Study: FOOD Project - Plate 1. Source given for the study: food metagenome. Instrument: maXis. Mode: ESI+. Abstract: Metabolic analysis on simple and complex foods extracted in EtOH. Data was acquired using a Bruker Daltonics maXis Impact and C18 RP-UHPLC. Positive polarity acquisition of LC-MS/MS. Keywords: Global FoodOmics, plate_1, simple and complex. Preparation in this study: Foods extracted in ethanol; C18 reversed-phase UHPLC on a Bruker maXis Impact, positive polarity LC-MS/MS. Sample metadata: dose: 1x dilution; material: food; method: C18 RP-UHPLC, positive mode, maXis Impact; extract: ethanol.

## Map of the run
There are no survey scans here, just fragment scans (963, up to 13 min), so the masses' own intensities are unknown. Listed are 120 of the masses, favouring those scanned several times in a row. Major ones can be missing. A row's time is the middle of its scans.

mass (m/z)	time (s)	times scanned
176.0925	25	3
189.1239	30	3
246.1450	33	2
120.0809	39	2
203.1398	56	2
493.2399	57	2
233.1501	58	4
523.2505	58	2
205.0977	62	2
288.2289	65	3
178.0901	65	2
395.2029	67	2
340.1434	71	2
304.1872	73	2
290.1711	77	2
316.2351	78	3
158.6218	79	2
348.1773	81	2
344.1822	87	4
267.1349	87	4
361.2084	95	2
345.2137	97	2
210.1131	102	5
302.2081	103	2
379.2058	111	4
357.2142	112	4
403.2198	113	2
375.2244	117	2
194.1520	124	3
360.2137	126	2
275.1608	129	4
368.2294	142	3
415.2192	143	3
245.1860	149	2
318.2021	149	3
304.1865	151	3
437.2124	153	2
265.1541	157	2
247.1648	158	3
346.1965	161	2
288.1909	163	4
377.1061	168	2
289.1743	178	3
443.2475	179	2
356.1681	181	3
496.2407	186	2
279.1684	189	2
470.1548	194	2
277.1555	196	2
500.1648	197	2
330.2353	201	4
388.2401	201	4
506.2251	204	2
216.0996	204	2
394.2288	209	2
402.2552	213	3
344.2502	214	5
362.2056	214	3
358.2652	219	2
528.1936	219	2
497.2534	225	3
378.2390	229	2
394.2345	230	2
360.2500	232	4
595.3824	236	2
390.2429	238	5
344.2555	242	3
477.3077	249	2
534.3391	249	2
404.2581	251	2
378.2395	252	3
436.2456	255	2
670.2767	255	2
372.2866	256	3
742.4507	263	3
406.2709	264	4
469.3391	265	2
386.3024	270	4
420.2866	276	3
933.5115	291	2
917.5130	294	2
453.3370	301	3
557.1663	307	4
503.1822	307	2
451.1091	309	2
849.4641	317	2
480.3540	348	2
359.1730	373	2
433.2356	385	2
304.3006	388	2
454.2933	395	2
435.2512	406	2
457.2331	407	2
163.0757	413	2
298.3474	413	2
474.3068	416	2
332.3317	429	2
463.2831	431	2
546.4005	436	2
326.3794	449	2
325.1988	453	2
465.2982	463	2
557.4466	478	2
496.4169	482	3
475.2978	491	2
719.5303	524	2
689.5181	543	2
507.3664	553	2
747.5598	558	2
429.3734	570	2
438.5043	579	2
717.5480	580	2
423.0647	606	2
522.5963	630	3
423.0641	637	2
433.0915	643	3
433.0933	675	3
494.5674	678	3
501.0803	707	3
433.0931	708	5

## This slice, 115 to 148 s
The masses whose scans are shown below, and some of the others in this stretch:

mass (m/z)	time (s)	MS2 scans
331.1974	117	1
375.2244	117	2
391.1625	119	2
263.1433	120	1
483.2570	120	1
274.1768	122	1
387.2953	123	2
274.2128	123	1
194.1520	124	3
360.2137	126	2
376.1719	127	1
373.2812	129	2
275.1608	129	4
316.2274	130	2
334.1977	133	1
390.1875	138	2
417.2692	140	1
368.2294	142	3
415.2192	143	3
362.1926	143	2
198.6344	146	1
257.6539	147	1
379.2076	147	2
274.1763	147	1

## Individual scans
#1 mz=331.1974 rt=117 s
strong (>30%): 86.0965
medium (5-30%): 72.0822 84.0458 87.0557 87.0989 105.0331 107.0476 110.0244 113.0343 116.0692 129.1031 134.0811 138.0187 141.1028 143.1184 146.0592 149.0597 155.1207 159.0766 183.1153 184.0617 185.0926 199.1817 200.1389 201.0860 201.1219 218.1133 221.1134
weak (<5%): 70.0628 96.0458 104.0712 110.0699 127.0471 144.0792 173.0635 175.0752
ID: Ion formula probably C14H27N4O5+. The call may need more than this one scan.
Peak formulas, by exact mass:
- 221.1134 C8H17N2O5+ (loss of C6H10N2)
- 218.1133 C8H16N3O4+ (loss of C6H11NO)
- 200.1389 C9H18N3O2+ (loss of C5H9NO3)
- 199.1817 C11H23N2O+ (loss of C3H4N2O4)
- 185.0926 C8H13N2O3+ (loss of C6H14N2O2)
- 184.0617 C8H10NO4+ (loss of C6H17N3O)
- 175.0752 C11H11O2+
- 159.0766 C6H11N2O3+ (loss of C8H16N2O2)
- 149.0597 C9H9O2+
- 143.1184 C7H15N2O+ (loss of C7H12N2O4)
- 141.1028 C7H13N2O+ (loss of C7H14N2O4)
- 138.0187 C6H4NO3+
- 134.0811 C5H12NO3+ (loss of C9H15N3O2)
- 113.0343 C4H5N2O2+
- 110.0244 C5H4NO2+
- 105.0331 C7H5O+
- 104.0712 C4H10NO2+
- 87.0557 C3H7N2O+
- 86.0965 C5H12N+

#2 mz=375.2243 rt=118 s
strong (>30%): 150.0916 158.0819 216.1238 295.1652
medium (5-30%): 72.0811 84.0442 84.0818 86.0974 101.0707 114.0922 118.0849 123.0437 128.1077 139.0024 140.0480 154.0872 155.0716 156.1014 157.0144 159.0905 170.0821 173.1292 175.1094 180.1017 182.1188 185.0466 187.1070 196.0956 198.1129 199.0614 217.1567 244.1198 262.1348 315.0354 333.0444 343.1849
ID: Ion formula probably C16H31N4O6+.
Peak formulas, by exact mass:
- 295.1652 C15H23N2O4+
- 216.1238 C10H18NO4+ (loss of C6H13N3O2)
- 198.1129 C10H16NO3+ (loss of C6H15N3O3)
- 185.0466 C9H5N4O+
- 182.1188 C10H16NO2+ (loss of C6H15N3O4)
- 180.1017 C10H14NO2+ (loss of C6H17N3O4)
- 173.1292 C8H17N2O2+
- 170.0821 C8H12NO3+
- 158.0819 C7H12NO3+
- 157.0144 C6H5O5+
- 156.1014 C8H14NO2+
- 155.0716 C8H11O3+
- 154.0872 C8H12NO2+
- 150.0916 C9H12NO+
- 140.0480 C7H8O3+•
- 128.1077 C7H14NO+
- 123.0437 C7H7O2+
- 114.0922 C6H12NO+
- 101.0707 C4H9N2O+
- 86.0974 C5H12N+
- 84.0818 C5H10N+
- 84.0442 C4H6NO+
- 72.0811 C4H10N+

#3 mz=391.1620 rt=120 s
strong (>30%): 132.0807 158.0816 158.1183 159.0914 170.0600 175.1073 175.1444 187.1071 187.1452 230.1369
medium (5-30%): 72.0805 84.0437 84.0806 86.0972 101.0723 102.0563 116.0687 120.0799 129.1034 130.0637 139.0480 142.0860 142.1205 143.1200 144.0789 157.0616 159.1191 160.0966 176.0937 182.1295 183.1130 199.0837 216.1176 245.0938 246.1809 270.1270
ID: Low-mass fragments fit 159.0914 C10H11N2+, 158.1183 C8H16NO2+, 158.0816 C7H12NO3+, 157.0616 C6H9N2O3+, 132.0807 C9H10N+, 86.0972 C5H12N+, 84.0806 C5H10N+, 72.0805 C4H10N+. Possible markers: 159.0914 (tryptophan immonium), 86.0972 (leucine or isoleucine immonium). Ranked ion formulas (unconfirmed): C18H23N4O6+, score 0.30.

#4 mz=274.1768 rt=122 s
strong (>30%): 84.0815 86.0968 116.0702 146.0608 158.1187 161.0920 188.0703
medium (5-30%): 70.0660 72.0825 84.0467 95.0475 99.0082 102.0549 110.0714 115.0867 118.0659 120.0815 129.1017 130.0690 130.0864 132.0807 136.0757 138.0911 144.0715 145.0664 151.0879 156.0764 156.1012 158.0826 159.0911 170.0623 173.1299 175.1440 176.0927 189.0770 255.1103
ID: Ion formula probably C12H24N3O4+. A better scan would help confirm this.
Peak formulas, by exact mass:
- 176.0927 C7H14NO4+ (loss of C5H10N2)
- 175.1440 C8H19N2O2+ (loss of C4H5NO2)
- 161.0920 C6H13N2O3+ (loss of C6H11NO)
- 159.0911 C10H11N2+
- 158.1187 C8H16NO2+ (loss of C4H8N2O2)
- 156.0764 C6H10N3O2+ (loss of C6H14O2)
- 146.0608 C9H8NO+
- 138.0911 C8H12NO+ (loss of C4H12N2O3)
- 136.0757 C8H10NO+
- 132.0807 C9H10N+
- 130.0864 C6H12NO2+ (loss of C6H12N2O2)
- 118.0659 C8H8N+
- 116.0702 C5H10NO2+ (loss of C7H14N2O2)
- 115.0867 C5H11N2O+ (loss of C7H13NO3)
- 110.0714 C5H8N3+ (loss of C7H16O4)
- 102.0549 C4H8NO2+ (loss of C8H16N2O2)
- 99.0082 C4H3O3+ (loss of C8H21N3O)
- 86.0968 C5H12N+ (loss of C7H12N2O4)
- 84.0815 C5H10N+ (loss of C7H14N2O4)
- 70.0660 C4H8N+
Possible structures for C12H23N3O4 [M+H]+ (probability):
- CCNC(=O)CCC(NC(=O)C(N)C(C)C)C(=O)O, p=10%
- CCOC(=O)C(CCC(N)=O)NC(=O)C(N)C(C)C (in silico), p=3%
- other, p=87%

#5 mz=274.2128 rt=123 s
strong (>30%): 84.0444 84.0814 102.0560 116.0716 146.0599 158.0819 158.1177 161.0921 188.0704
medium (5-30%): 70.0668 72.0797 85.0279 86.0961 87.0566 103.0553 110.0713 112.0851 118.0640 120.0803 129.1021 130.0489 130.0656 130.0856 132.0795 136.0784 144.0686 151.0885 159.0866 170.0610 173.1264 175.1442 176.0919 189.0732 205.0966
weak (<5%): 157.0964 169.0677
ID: Low-mass fragments fit 161.0921 C6H13N2O3+, 158.0819 C7H12NO3+, 116.0716 C5H10NO2+, 86.0961 C5H12N+, 85.0279 C4H5O2+, 84.0814 C5H10N+, 84.0444 C4H6NO+. Possible markers: 86.0961 (leucine or isoleucine immonium), 84.0814 (lysine or pipecolate immonium), 84.0444 (glutamate or glutamine fragment).

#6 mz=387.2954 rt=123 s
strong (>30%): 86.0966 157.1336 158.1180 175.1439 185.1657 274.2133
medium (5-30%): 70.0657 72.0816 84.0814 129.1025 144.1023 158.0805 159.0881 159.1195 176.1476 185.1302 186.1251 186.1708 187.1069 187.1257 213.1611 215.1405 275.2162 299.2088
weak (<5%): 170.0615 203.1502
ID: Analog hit: leucylvalyllysine | CC(C)CC(N)C(=O)NC(C(=O)NC(CCCCN)C(=O)O)C(C)C | [M+H]+ | delta +28.0313 | +C2H4. That gives C19H38N4O4 ([M+H]+). The scaffold is a hypothesis.
Peak formulas, by exact mass:
- 274.2133 C13H28N3O3+ (loss of C6H11NO)
- 215.1405 C10H19N2O3+ (loss of C9H20N2O)
- 213.1611 C11H21N2O2+ (loss of C8H18N2O2)
- 185.1657 C10H21N2O+
- 175.1439 C8H19N2O2+
- 158.1180 C8H16NO2+
- 157.1336 C8H17N2O+
- 144.1023 C7H14NO2+
- 86.0966 C5H12N+
- 84.0814 C5H10N+
- 72.0816 C4H10N+
- 70.0657 C4H8N+

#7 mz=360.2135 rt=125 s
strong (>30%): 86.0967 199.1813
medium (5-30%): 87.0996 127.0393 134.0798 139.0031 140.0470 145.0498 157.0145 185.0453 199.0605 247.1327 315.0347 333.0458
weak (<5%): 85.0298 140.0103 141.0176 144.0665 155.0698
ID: Ion formula probably C16H30N3O6+.
Peak formulas, by exact mass:
- 247.1327 C15H19O3+
- 199.1813 C11H23N2O+ (loss of C5H7NO5)
- 199.0605 C9H11O5+ (loss of C7H19N3O)
- 185.0453 C8H9O5+ (loss of C8H21N3O)
- 155.0698 C8H11O3+
- 145.0498 C6H9O4+
- 144.0665 C6H10NO3+
- 140.0470 C7H8O3+•
- 140.0103 C4H2N3O3+
- 127.0393 C6H7O3+
- 86.0967 C5H12N+
Possible structures for C16H29N3O6 [M+H]+ (probability):
- Leu-Leu-Asp, CC(C)CC(N)C(=O)NC(CC(C)C)C(=O)NC(CC(=O)O)C(=O)O, p=19%
- Leu-Ile-Asp, CCC(C)C(NC(=O)C(N)CC(C)C)C(=O)NC(CC(=O)O)C(=O)O, p=7%
- Ile-Leu-Asp, CCC(C)C(N)C(=O)NC(CC(C)C)C(=O)NC(CC(=O)O)C(=O)O, p=6%
- Leu-Asp-Leu, CC(C)CC(N)C(=O)NC(CC(=O)O)C(=O)NC(CC(C)C)C(=O)O, p=6%
- Ile-Ile-Asp, CCC(C)C(N)C(=O)NC(C(=O)NC(CC(=O)O)C(=O)O)C(C)CC, p=6%
- other, p=56%

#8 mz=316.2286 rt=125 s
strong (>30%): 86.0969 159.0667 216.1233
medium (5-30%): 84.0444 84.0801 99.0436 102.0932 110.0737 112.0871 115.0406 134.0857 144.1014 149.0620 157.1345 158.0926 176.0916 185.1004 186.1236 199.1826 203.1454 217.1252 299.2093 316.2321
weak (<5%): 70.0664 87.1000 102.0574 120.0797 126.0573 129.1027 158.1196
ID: Low-mass fragments fit 112.0871 C5H10N3+, 86.0969 C5H12N+, 84.0444 C4H6NO+. Possible markers: 86.0969 (leucine or isoleucine immonium).

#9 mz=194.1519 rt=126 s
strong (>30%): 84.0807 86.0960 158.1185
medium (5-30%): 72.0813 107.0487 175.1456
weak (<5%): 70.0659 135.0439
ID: Low-mass fragments fit 86.0960 C5H12N+, 84.0807 C5H10N+, 72.0813 C4H10N+. Possible markers: 86.0960 (leucine or isoleucine immonium), 84.0807 (lysine or pipecolate immonium).

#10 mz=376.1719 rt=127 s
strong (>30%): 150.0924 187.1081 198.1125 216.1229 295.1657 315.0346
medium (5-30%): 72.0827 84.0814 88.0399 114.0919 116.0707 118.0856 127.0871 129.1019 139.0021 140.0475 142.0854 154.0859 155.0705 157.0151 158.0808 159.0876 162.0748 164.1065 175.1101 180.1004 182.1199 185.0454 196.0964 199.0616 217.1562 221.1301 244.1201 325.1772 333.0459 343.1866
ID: Low-mass fragments fit 155.0705 C8H11O3+, 150.0924 C9H12NO+, 127.0871 C6H11N2O+, 116.0707 C5H10NO2+, 114.0919 C6H12NO+, 88.0399 C3H6NO2+, 84.0814 C5H10N+. Possible markers: 84.0814 (lysine or pipecolate immonium). Ranked ion formulas (unconfirmed): C15H26N3O8+, score 0.32.

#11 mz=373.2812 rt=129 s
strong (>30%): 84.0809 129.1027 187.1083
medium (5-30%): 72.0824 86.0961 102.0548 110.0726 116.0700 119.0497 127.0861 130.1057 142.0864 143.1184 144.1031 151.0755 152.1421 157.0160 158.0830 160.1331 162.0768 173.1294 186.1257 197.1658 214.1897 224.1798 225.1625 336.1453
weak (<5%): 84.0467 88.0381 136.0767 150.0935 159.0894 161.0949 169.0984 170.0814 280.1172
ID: Likely formula C18H36N4O4 ([M+H]+, ion C18H37N4O4+).
Peak formulas, by exact mass:
- 197.1658 C11H21N2O+ (loss of C7H16N2O3)
- 187.1083 C8H15N2O3+ (loss of C10H22N2O)
- 173.1294 C8H17N2O2+
- 170.0814 C8H12NO3+
- 169.0984 C8H13N2O2+
- 162.0768 C6H12NO4+
- 160.1331 C8H18NO2+
- 151.0755 C9H11O2+
- 144.1031 C7H14NO2+
- 143.1184 C7H15N2O+
- 142.0864 C7H12NO2+
- 136.0767 C8H10NO+
- 127.0861 C6H11N2O+
- 119.0497 C8H7O+
- 116.0700 C5H10NO2+
- 102.0548 C4H8NO2+
- 86.0961 C5H12N+
- 84.0809 C5H10N+

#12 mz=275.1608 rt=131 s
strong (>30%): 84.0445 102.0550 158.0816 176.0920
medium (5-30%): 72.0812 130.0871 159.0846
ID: Likely formula C12H22N2O5 ([M+H]+, ion C12H23N2O5+). Likely class: Carboxylic acids and derivatives.
Peak formulas, by exact mass:
- 176.0920 C7H14NO4+ (loss of C5H9NO)
- 158.0816 C7H12NO3+ (loss of C5H11NO2)
- 130.0871 C6H12NO2+ (loss of C6H11NO3)
- 102.0550 C4H8NO2+ (loss of C8H15NO3)
- 84.0445 C4H6NO+ (loss of C8H17NO4)
- 72.0812 C4H10N+
Possible structures for C12H22N2O5 [M+H]+ (probability):
- CCOC(=O)C(CCC(=O)O)NC(=O)C(N)C(C)C (in silico), p=11%
- other, p=89%

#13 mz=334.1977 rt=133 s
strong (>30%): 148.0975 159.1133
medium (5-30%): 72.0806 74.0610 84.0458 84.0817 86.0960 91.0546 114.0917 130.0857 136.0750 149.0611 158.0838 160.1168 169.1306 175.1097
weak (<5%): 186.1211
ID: Ion formula probably C14H28N3O6+.
Peak formulas, by exact mass:
- 159.1133 C7H15N2O2+ (loss of C7H13NO4)
- 158.0838 C10H10N2+•
- 148.0975 C6H14NO3+ (loss of C8H14N2O3)
- 130.0857 C6H12NO2+
- 114.0917 C6H12NO+
- 91.0546 C7H7+
- 86.0960 C5H12N+
- 84.0817 C5H10N+
- 74.0610 C3H8NO+
- 72.0806 C4H10N+

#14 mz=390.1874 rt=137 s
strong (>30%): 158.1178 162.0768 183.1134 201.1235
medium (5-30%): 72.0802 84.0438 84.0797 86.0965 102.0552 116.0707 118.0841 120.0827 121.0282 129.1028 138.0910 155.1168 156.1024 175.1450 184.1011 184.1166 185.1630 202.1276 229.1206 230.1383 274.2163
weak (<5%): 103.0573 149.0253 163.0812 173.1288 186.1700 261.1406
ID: Likely formula C16H27N3O8 ([M+H]+, ion C16H28N3O8+).
Peak formulas, by exact mass:
- 230.1383 C11H20NO4+ (loss of C5H8N2O4)
- 201.1235 C9H17N2O3+ (loss of C7H11NO5)
- 183.1134 C9H15N2O2+
- 175.1450 C8H19N2O2+
- 173.1288 C8H17N2O2+
- 162.0768 C6H12NO4+
- 158.1178 C8H16NO2+
- 156.1024 C8H14NO2+
- 138.0910 C8H12NO+
- 121.0282 C7H5O2+
- 116.0707 C5H10NO2+
- 102.0552 C4H8NO2+
- 86.0965 C5H12N+
- 84.0438 C4H6NO+
- 72.0802 C4H10N+

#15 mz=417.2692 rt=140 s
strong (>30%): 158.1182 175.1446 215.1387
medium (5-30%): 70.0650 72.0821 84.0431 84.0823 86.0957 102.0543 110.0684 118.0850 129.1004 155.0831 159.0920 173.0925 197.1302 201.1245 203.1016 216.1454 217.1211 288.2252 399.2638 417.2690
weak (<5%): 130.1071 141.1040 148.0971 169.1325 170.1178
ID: Mass differences fit C5H7NO3 to 288.2252. Low-mass fragments fit 173.0925 C7H13N2O3+, 159.0920 C10H11N2+, 158.1182 C8H16NO2+, 70.0650 C4H8N+. Possible markers: 70.0650 (proline immonium).

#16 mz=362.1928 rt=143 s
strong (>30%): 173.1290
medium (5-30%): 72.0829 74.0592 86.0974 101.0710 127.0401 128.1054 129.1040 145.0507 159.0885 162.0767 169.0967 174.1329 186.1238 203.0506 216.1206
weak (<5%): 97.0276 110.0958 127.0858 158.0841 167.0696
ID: Ion formula probably C15H28N3O7+. This ion alone may not settle the call.
Peak formulas, by exact mass:
- 186.1238 C8H16N3O2+ (loss of C7H12O5)
- 173.1290 C8H17N2O2+ (loss of C7H11NO5)
- 169.0967 C8H13N2O2+ (loss of C7H15NO5)
- 162.0767 C6H12NO4+
- 145.0507 C6H9O4+
- 127.0401 C6H7O3+
- 110.0958 C7H12N+
- 101.0710 C4H9N2O+
- 86.0974 C5H12N+
- 74.0592 C3H8NO+

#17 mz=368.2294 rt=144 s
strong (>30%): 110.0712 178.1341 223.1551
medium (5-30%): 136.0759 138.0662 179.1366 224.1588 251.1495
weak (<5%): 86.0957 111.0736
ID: [M+H]+ of C17H29N5O4; a weak lead is CC(C)CC(NC(=O)C(N)Cc1cnc[nH]1)C(=O)NC(C(=O)O)C(C)C or something close to it.
Peak formulas, by exact mass:
- 223.1551 C11H19N4O+ (loss of C6H11NO3)
- 178.1341 C10H16N3+ (loss of C7H14N2O4)
- 138.0662 C6H8N3O+
- 136.0759 C8H10NO+
- 110.0712 C5H8N3+
- 86.0957 C5H12N+

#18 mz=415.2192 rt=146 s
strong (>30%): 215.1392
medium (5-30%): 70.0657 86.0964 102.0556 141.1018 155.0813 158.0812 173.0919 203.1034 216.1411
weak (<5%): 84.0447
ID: Likely formula C18H30N4O7 ([M+H]+, ion C18H31N4O7+). Likely class: Polypeptides.
Peak formulas, by exact mass:
- 215.1392 C10H19N2O3+
- 203.1034 C8H15N2O4+
- 173.0919 C7H13N2O3+
- 158.0812 C7H12NO3+
- 155.0813 C7H11N2O2+
- 141.1018 C7H13N2O+
- 102.0556 C4H8NO2+
- 86.0964 C5H12N+
- 84.0447 C4H6NO+
- 70.0657 C4H8N+
Possible structures for C18H30N4O7 [M+H]+ (probability):
- CC(NC(=O)C(N)CCC(=O)O)C(=O)N1CCCC1C(=O)NC(C(=O)O)C(C)C (in silico), p=10%
- CC(N)C(=O)NC(CCC(=O)O)C(=O)N1CCCC1C(=O)NC(C(=O)O)C(C)C (in silico), p=4%
- other, p=86%

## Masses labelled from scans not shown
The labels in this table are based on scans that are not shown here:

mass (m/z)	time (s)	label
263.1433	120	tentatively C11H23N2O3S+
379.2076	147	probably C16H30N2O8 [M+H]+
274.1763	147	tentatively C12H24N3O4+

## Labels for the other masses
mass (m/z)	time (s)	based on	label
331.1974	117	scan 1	tentatively C14H27N4O5+
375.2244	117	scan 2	tentatively C16H31N4O6+
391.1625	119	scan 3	unlabelled
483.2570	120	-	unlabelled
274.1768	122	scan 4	tentatively C12H24N3O4+
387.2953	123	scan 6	probably C19H38N4O4 [M+H]+
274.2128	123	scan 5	unlabelled
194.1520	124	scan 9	unlabelled
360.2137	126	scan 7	tentatively C16H30N3O6+
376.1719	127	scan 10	unlabelled
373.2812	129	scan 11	probably C18H36N4O4 [M+H]+
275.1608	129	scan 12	probably C12H22N2O5 [M+H]+
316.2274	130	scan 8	unlabelled
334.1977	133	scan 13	tentatively C14H28N3O6+
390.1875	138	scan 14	probably C16H27N3O8 [M+H]+
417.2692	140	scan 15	unlabelled
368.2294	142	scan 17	tentatively CC(C)CC(NC(=O)C(N)Cc1cnc[nH]1)C(=O)NC(C(=O)O)C(C)C or an isomer, C17H29N5O4 [M+H]+
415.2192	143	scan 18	probably C18H30N4O7 [M+H]+
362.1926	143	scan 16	tentatively C15H28N3O7+
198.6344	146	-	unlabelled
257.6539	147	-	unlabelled